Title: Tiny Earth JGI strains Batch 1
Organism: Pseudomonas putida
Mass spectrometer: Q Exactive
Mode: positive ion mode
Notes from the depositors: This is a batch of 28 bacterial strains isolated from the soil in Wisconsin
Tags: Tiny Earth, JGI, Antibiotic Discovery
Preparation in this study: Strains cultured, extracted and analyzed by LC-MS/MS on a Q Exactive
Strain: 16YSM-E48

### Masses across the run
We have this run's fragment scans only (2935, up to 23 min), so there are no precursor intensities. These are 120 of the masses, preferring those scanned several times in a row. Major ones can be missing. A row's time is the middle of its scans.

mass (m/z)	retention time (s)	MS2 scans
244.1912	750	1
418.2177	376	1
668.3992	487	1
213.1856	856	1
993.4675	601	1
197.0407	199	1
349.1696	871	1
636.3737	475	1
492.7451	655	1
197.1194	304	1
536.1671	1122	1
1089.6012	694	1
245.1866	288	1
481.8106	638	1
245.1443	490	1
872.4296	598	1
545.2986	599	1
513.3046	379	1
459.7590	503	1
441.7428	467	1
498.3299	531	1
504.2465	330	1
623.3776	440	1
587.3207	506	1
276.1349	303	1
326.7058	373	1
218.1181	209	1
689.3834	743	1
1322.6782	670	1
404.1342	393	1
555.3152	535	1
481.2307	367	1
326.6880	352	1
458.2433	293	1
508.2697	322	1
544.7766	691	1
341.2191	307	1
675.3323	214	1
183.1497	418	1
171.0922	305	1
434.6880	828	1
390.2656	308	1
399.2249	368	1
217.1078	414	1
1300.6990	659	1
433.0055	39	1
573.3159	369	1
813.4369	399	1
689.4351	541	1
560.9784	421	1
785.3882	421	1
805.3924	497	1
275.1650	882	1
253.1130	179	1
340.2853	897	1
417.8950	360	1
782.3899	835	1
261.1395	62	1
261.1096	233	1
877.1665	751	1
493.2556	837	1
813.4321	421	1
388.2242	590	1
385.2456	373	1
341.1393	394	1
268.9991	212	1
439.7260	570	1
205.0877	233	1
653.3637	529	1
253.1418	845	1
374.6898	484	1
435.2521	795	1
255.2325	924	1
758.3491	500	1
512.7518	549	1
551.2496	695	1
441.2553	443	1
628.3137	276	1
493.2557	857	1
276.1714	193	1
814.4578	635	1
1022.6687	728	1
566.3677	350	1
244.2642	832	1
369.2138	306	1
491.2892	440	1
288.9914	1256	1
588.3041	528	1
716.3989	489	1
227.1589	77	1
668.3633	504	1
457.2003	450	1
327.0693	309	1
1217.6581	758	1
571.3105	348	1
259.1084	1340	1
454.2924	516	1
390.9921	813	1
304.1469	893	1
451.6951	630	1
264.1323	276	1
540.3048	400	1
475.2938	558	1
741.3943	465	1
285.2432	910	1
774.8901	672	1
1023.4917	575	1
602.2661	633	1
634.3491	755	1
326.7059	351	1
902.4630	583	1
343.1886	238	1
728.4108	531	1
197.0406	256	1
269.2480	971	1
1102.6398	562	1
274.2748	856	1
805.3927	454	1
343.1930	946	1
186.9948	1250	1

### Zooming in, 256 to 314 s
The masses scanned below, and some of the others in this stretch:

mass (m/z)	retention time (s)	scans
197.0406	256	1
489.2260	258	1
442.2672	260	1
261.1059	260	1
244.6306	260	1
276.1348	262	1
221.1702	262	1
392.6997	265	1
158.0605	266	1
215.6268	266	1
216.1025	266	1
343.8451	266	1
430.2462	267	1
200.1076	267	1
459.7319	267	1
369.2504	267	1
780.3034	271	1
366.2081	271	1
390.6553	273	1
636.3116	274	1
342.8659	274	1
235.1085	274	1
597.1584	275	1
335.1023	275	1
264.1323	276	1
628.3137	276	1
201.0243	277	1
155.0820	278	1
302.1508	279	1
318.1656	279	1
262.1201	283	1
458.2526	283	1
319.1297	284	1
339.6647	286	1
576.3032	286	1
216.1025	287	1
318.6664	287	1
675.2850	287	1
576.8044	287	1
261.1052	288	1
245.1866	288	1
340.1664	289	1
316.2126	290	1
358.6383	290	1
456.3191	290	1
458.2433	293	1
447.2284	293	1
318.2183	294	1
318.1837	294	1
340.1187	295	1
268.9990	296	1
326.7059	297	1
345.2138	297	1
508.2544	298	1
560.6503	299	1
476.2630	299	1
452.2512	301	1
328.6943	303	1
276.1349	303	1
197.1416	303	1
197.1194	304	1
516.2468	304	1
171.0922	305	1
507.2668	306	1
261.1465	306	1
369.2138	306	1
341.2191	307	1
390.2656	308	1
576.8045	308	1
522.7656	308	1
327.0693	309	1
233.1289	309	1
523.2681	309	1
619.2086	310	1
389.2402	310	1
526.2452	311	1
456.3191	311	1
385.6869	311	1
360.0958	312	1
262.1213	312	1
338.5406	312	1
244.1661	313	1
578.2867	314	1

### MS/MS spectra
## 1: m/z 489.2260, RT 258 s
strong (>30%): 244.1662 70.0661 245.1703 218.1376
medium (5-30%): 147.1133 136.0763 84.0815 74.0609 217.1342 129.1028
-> By mass alone: 147.1133 C6H15N2O2+, 136.0763 C8H10NO+, 129.1028 C6H13N2O+, 84.0815 C5H10N+. Often a marker: 136.0763 (tyrosine immonium), 84.0815 (lysine or pipecolate immonium); isomers are possible.

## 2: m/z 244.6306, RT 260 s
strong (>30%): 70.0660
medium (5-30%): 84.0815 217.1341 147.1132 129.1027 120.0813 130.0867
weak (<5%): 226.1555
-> Unknown.

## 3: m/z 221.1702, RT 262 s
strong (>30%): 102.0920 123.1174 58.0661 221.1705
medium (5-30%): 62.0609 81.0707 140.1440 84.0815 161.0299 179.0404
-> By mass alone: 102.0920 C5H12NO+.

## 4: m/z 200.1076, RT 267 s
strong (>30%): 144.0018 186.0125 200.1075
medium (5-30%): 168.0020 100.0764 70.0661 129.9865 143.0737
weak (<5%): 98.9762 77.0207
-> Best ion formula, uncertain: C13H14NO+. Another ion of the same compound would help confirm this. Some main peaks are unassigned, so the spectrum may be mixed.

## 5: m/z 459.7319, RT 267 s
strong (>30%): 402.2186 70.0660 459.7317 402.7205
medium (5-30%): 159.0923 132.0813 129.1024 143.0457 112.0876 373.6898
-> By mass alone: 159.0923 C10H11N2+, 143.0457 C5H7N2O3+, 132.0813 C9H10N+, 129.1024 C6H13N2O+, 112.0876 C5H10N3+. Often a marker: 159.0923 (tryptophan immonium); isomers are possible.

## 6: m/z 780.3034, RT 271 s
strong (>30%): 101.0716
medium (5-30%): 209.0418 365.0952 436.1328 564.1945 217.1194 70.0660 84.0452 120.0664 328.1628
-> By mass alone: 120.0664 C4H10NO3+, 101.0716 C4H9N2O+, 84.0452 C4H6NO+.

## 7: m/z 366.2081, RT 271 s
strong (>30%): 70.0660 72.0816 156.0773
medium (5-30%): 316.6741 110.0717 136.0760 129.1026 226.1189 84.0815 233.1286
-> By mass alone: 156.0773 C6H10N3O2+, 136.0760 C8H10NO+, 129.1026 C6H13N2O+, 110.0717 C5H8N3+, 84.0815 C5H10N+. Often a marker: 136.0760 (tyrosine immonium), 110.0717 (histidine immonium), 84.0815 (lysine or pipecolate immonium); isomers are possible.

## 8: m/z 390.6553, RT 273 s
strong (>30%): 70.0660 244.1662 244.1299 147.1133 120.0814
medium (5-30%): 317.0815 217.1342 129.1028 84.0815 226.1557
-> By mass alone: 147.1133 C6H15N2O2+, 129.1028 C6H13N2O+, 120.0814 C8H10N+, 84.0815 C5H10N+. Often a marker: 120.0814 (phenylalanine immonium), 84.0815 (lysine or pipecolate immonium); isomers are possible.

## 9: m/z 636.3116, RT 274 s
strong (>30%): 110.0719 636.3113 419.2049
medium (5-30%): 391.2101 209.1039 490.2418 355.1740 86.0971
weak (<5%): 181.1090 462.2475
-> C27H42N9O9+; most likely C27H41N9O9 as [M+H]+. No structure assigned. (p = 0.82).
Assigned peaks: 636.3113 precursor; 490.2418 C22H32N7O6+; 355.1740 C14H23N6O5+; 209.1039 C9H13N4O2+; 110.0719 C5H8N3+; 86.0971 C5H12N+

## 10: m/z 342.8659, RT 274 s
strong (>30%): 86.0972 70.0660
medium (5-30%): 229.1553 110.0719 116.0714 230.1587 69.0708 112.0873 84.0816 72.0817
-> By mass alone: 116.0714 C5H10NO2+, 112.0873 C5H10N3+, 110.0719 C5H8N3+, 86.0972 C5H12N+, 84.0816 C5H10N+. Often a marker: 86.0972 (leucine or isoleucine immonium); isomers are possible.

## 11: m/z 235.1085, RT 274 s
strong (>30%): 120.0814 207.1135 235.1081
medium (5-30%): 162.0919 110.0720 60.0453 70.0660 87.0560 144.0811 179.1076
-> [M+H]+ of C12H14N2O3; a weak lead is CYCLO(-PHE-SER), O=C1NC(Cc2ccccc2)C(=O)NC1CO or something close to it. (p = 0.60).
Assigned peaks: 235.1081 precursor; 207.1135 C11H15N2O2+ loss of CO; 179.1076 C11H15O2+ loss of CN2O; 162.0919 C10H12NO+ loss of C2H3NO2; 144.0811 C10H10N+ loss of C2H5NO3; 120.0814 C8H10N+; 87.0560 C3H7N2O+; 70.0660 C4H8N+; 60.0453 C2H6NO+

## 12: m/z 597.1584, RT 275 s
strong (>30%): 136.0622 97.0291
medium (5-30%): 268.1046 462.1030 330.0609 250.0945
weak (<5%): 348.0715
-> [M+H]+ of C20H25N10O10P; a weak lead is Nc1ncnc2c1ncn2C1OC(COP(=O)(O)OC2C(CO)OC(n3cnc4c(N)ncnc43)C2O)C(O)C1O or something close to it. (p = 0.52). Likely class: Purine nucleotides.
Assigned peaks: 330.0609 C10H13N5O6P+; 250.0945 C10H12N5O3+; 136.0622 C5H6N5+; 97.0291 C5H5O2+
Possible structures for C20H25N10O10P [M+H]+ (probability): Nc1ncnc2c1ncn2C1OC(COP(=O)(O)OC2C(CO)OC(n3cnc4c(N)ncnc43)C2O)C(O)C1O, p=0.32; Nc1ncnc2c1ncn2C1OC(COP(=O)(O)OC2C(O)C(CO)OC2n2cnc3c(N)ncnc32)C(O)C1O, p=0.10; Nc1ncnc2c1ncn2C1OC(COP(=O)(O)OCC2OC(n3cnc4c(N)ncnc43)C(O)C2O)C(O)C1O, p=0.04; COC1OC(n2cnc3c(N)ncnc32)C(O)C1OP(=O)(O)OCC1OC(n2cnc3c(N)ncnc32)C(O)C1O, p=0.04; something else, p=0.50

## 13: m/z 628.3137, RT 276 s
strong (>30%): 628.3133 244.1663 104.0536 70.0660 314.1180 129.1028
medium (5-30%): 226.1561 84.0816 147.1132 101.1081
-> C27H46N7O8S+; most likely C27H45N7O8S as [M+H]+. No structure assigned. (p = 0.90). Likely class: Polypeptides.
Assigned peaks: 628.3133 precursor; 244.1663 C11H22N3O3+; 226.1561 C11H20N3O2+; 147.1132 C6H15N2O2+; 129.1028 C6H13N2O+; 104.0536 C4H10NS+; 101.1081 C5H13N2+; 84.0816 C5H10N+; 70.0660 C4H8N+
Possible structures for C27H45N7O8S [M+H]+ (probability): CSCCC(NC(=O)C(C)NC(=O)C1CCC(=O)N1)C(=O)NC(C)C(=O)N1CCCC1C(=O)NC(CCCCN)C(=O)O (in silico), p=0.14; something else, p=0.86

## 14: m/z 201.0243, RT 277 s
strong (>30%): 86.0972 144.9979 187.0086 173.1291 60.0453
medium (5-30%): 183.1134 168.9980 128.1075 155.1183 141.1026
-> Precursor loses CH4O to 168.9980.

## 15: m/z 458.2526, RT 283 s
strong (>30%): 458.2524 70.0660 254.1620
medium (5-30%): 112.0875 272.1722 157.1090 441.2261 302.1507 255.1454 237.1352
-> [M+H]+ of C22H31N7O4; probably NC(N)=NCCCC(N)C(=O)N1CCCC1C(=O)NC(Cc1c[nH]c2ccccc12)C(=O)O or a near isomer. (p = 0.73).
Assigned peaks: 458.2524 precursor; 441.2261 C22H29N6O4+ loss of NH3; 302.1507 C16H20N3O3+; 272.1722 C11H22N5O3+; 255.1454 C11H19N4O3+; 254.1620 C11H20N5O2+; 237.1352 C11H17N4O2+; 157.1090 C6H13N4O+; 112.0875 C5H10N3+; 70.0660 C4H8N+

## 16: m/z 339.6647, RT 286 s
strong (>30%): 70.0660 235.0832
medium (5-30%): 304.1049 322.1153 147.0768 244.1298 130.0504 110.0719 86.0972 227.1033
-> By mass alone: 130.0504 C5H8NO3+, 110.0719 C5H8N3+, 86.0972 C5H12N+.

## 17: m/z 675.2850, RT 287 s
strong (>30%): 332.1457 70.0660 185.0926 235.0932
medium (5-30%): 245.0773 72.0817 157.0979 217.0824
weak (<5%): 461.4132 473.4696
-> C27H43N6O14+; most likely C27H42N6O14 as [M+H]+. No structure assigned. (p = 0.90).
Assigned peaks: 332.1457 C13H22N3O7+; 245.0773 C9H13N2O6+; 235.0932 C8H15N2O6+; 217.0824 C8H13N2O5+; 185.0926 C8H13N2O3+; 157.0979 C7H13N2O2+; 72.0817 C4H10N+; 70.0660 C4H8N+
Possible structures for C27H42N6O14 [M+H]+ (probability): CC(C)C(NC(=O)C(CC(=O)O)NC(=O)C(N)CCC(=O)O)C(=O)N1CCCC1C(=O)NC(CO)C(=O)NC(CCC(=O)O)C(=O)O (in silico), p=0.10; something else, p=0.90

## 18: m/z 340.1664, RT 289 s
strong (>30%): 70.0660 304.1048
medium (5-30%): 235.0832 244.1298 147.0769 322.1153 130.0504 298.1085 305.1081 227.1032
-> Best ion formula, uncertain: C19H22N3O3+. (p = 0.59).
Assigned peaks: 147.0769 C5H11N2O3+; 130.0504 C5H8NO3+; 70.0660 C4H8N+

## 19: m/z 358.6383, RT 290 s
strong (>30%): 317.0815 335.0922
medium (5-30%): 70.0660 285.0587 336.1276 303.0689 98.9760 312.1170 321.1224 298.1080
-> No confident match or formula.

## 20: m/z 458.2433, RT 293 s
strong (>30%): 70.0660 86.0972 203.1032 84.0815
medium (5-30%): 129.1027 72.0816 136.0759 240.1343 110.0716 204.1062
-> By mass alone: 136.0759 C8H10NO+, 129.1027 C6H13N2O+, 110.0716 C5H8N3+, 86.0972 C5H12N+, 84.0815 C5H10N+. Often a marker: 86.0972 (leucine or isoleucine immonium), 84.0815 (lysine or pipecolate immonium); isomers are possible.

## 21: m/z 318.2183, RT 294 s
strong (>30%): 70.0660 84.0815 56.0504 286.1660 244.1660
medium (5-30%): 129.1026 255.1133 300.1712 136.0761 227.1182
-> By mass alone: 136.0761 C8H10NO+, 129.1026 C6H13N2O+, 84.0815 C5H10N+. Often a marker: 136.0761 (tyrosine immonium), 84.0815 (lysine or pipecolate immonium); isomers are possible.

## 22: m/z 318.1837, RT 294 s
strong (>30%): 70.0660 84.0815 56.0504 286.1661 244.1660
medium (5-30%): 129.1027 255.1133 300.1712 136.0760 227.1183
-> By mass alone: 136.0760 C8H10NO+, 129.1027 C6H13N2O+, 84.0815 C5H10N+. Often a marker: 136.0760 (tyrosine immonium), 84.0815 (lysine or pipecolate immonium); isomers are possible.

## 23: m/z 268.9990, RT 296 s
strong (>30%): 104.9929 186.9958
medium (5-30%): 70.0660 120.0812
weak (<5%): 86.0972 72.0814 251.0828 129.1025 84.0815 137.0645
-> Reads as salt cluster ion (C6H9O6Na4+). (p = 0.97)

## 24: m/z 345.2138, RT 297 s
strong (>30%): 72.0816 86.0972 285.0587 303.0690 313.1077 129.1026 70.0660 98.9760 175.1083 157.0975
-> Best ion formula, uncertain: C15H29N4O5+. This scan alone may not settle the call. (p = 0.80).
Assigned peaks: 175.1083 C7H15N2O3+; 157.0975 C7H13N2O2+; 129.1026 C6H13N2O+; 86.0972 C5H12N+; 72.0816 C4H10N+; 70.0660 C4H8N+

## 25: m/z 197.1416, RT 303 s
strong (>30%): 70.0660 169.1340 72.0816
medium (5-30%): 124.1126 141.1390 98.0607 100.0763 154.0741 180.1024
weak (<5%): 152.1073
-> By mass alone: 169.1340 C9H17N2O+, 141.1390 C8H17N2+, 124.1126 C8H14N+, 100.0763 C5H10NO+, 98.0607 C5H8NO+.

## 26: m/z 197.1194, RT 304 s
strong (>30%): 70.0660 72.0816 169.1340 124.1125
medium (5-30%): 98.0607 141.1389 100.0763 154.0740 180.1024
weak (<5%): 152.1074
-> Unknown.

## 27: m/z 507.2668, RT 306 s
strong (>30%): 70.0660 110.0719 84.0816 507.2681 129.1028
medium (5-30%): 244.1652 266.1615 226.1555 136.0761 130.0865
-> By mass alone: 136.0761 C8H10NO+, 130.0865 C6H12NO2+, 129.1028 C6H13N2O+, 110.0719 C5H8N3+. Often a marker: 110.0719 (histidine immonium); isomers are possible.

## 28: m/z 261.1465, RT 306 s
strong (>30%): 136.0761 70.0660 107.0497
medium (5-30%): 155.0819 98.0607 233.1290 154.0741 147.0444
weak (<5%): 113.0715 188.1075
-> By mass alone: 155.0819 C7H11N2O2+, 107.0497 C7H7O+, 98.0607 C5H8NO+.

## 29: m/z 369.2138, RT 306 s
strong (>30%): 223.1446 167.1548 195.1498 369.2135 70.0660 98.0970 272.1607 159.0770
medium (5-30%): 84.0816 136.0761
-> Best ion formula, uncertain: C17H29N4O5+. (p = 0.53).
Assigned peaks: 369.2135 precursor; 272.1607 C12H22N3O4+ loss of C5H7NO; 223.1446 C12H19N2O2+; 195.1498 C11H19N2O+; 167.1548 C10H19N2+; 159.0770 C6H11N2O3+; 136.0761 C8H10NO+; 98.0970 C6H12N+; 84.0816 C5H10N+; 70.0660 C4H8N+

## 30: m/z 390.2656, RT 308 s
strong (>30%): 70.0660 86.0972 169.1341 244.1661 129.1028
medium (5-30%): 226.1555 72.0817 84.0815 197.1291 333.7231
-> By mass alone: 169.1341 C9H17N2O+, 129.1028 C6H13N2O+, 86.0972 C5H12N+, 84.0815 C5H10N+. Often a marker: 86.0972 (leucine or isoleucine immonium), 84.0815 (lysine or pipecolate immonium); isomers are possible.

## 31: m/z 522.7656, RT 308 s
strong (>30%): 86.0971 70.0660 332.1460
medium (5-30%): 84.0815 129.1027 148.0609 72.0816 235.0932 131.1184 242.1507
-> By mass alone: 148.0609 C5H10NO4+, 131.1184 C6H15N2O+, 129.1027 C6H13N2O+, 86.0971 C5H12N+, 84.0815 C5H10N+. Often a marker: 86.0971 (leucine or isoleucine immonium), 84.0815 (lysine or pipecolate immonium); isomers are possible.

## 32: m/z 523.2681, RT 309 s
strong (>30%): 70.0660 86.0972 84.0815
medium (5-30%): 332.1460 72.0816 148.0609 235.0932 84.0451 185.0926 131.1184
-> By mass alone: 148.0609 C5H10NO4+, 131.1184 C6H15N2O+, 86.0972 C5H12N+, 84.0815 C5H10N+, 84.0451 C4H6NO+. Often a marker: 86.0972 (leucine or isoleucine immonium), 84.0815 (lysine or pipecolate immonium), 84.0451 (glutamate or glutamine fragment); isomers are possible.

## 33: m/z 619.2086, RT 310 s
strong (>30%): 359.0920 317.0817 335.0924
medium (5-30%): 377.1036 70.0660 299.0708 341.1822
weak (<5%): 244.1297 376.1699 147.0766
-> Formula candidates: C28H35N4O10S+, score 0.12.

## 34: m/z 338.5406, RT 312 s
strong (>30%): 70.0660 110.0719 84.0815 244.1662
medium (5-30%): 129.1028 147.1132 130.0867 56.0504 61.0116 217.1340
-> By mass alone: 130.0867 C6H12NO2+, 129.1028 C6H13N2O+, 110.0719 C5H8N3+, 84.0815 C5H10N+. Often a marker: 110.0719 (histidine immonium), 84.0815 (lysine or pipecolate immonium); isomers are possible.

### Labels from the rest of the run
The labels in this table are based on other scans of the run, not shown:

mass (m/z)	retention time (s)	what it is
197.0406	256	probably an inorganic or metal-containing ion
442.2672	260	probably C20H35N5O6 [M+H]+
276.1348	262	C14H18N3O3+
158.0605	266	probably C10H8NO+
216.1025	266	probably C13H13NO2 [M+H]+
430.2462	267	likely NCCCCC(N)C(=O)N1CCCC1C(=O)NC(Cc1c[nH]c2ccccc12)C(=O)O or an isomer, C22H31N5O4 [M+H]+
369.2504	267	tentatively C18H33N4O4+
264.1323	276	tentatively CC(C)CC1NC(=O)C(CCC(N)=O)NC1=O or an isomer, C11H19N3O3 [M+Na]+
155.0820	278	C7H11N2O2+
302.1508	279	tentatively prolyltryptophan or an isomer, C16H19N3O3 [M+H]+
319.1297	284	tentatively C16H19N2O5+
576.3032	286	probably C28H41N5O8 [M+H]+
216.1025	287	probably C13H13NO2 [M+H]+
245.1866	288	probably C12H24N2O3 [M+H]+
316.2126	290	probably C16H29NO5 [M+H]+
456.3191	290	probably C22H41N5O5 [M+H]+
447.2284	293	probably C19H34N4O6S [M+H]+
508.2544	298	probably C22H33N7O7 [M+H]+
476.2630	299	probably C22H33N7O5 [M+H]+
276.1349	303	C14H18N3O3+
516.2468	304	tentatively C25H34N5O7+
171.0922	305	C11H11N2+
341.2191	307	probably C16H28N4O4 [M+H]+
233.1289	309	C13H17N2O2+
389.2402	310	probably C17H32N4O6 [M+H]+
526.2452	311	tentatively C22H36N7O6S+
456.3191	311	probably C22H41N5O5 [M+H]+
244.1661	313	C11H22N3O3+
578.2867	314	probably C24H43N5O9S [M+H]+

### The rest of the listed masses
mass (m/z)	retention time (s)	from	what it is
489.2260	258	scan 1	unlabelled
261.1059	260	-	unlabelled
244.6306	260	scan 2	unlabelled
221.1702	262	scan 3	unlabelled
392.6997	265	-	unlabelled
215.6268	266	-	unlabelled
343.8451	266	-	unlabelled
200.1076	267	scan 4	tentatively C13H14NO+ (the spectrum may be mixed)
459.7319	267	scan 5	unlabelled
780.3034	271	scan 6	unlabelled
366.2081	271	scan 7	unlabelled
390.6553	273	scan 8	unlabelled
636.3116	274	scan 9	probably C27H41N9O9 [M+H]+
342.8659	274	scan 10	unlabelled
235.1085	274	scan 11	tentatively CYCLO(-PHE-SER) or an isomer, C12H14N2O3 [M+H]+
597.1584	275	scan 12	tentatively Nc1ncnc2c1ncn2C1OC(COP(=O)(O)OC2C(CO)OC(n3cnc4c(N)ncnc43)C2O)C(O)C1O or an isomer, C20H25N10O10P [M+H]+
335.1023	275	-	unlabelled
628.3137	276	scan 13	probably C27H45N7O8S [M+H]+
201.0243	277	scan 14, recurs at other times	unlabelled (perhaps background, or a peak's tail)
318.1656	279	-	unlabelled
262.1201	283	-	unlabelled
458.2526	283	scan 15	likely NC(N)=NCCCC(N)C(=O)N1CCCC1C(=O)NC(Cc1c[nH]c2ccccc12)C(=O)O or an isomer, C22H31N7O4 [M+H]+
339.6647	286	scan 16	unlabelled
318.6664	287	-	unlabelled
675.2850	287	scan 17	probably C27H42N6O14 [M+H]+
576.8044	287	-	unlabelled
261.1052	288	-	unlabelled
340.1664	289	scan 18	tentatively C19H22N3O3+
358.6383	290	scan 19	unlabelled
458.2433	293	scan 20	unlabelled
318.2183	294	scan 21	unlabelled
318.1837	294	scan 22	unlabelled
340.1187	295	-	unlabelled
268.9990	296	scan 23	probably a salt cluster ion
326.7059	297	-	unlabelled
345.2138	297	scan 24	tentatively C15H29N4O5+
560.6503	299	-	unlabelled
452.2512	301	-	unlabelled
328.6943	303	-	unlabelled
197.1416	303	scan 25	unlabelled
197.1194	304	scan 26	unlabelled
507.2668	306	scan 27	unlabelled
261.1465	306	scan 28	unlabelled
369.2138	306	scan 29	tentatively C17H29N4O5+
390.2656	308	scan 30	unlabelled
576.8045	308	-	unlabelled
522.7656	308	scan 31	unlabelled
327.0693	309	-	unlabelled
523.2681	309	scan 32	unlabelled
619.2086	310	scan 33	unlabelled
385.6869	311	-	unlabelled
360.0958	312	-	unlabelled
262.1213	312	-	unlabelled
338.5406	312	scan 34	unlabelled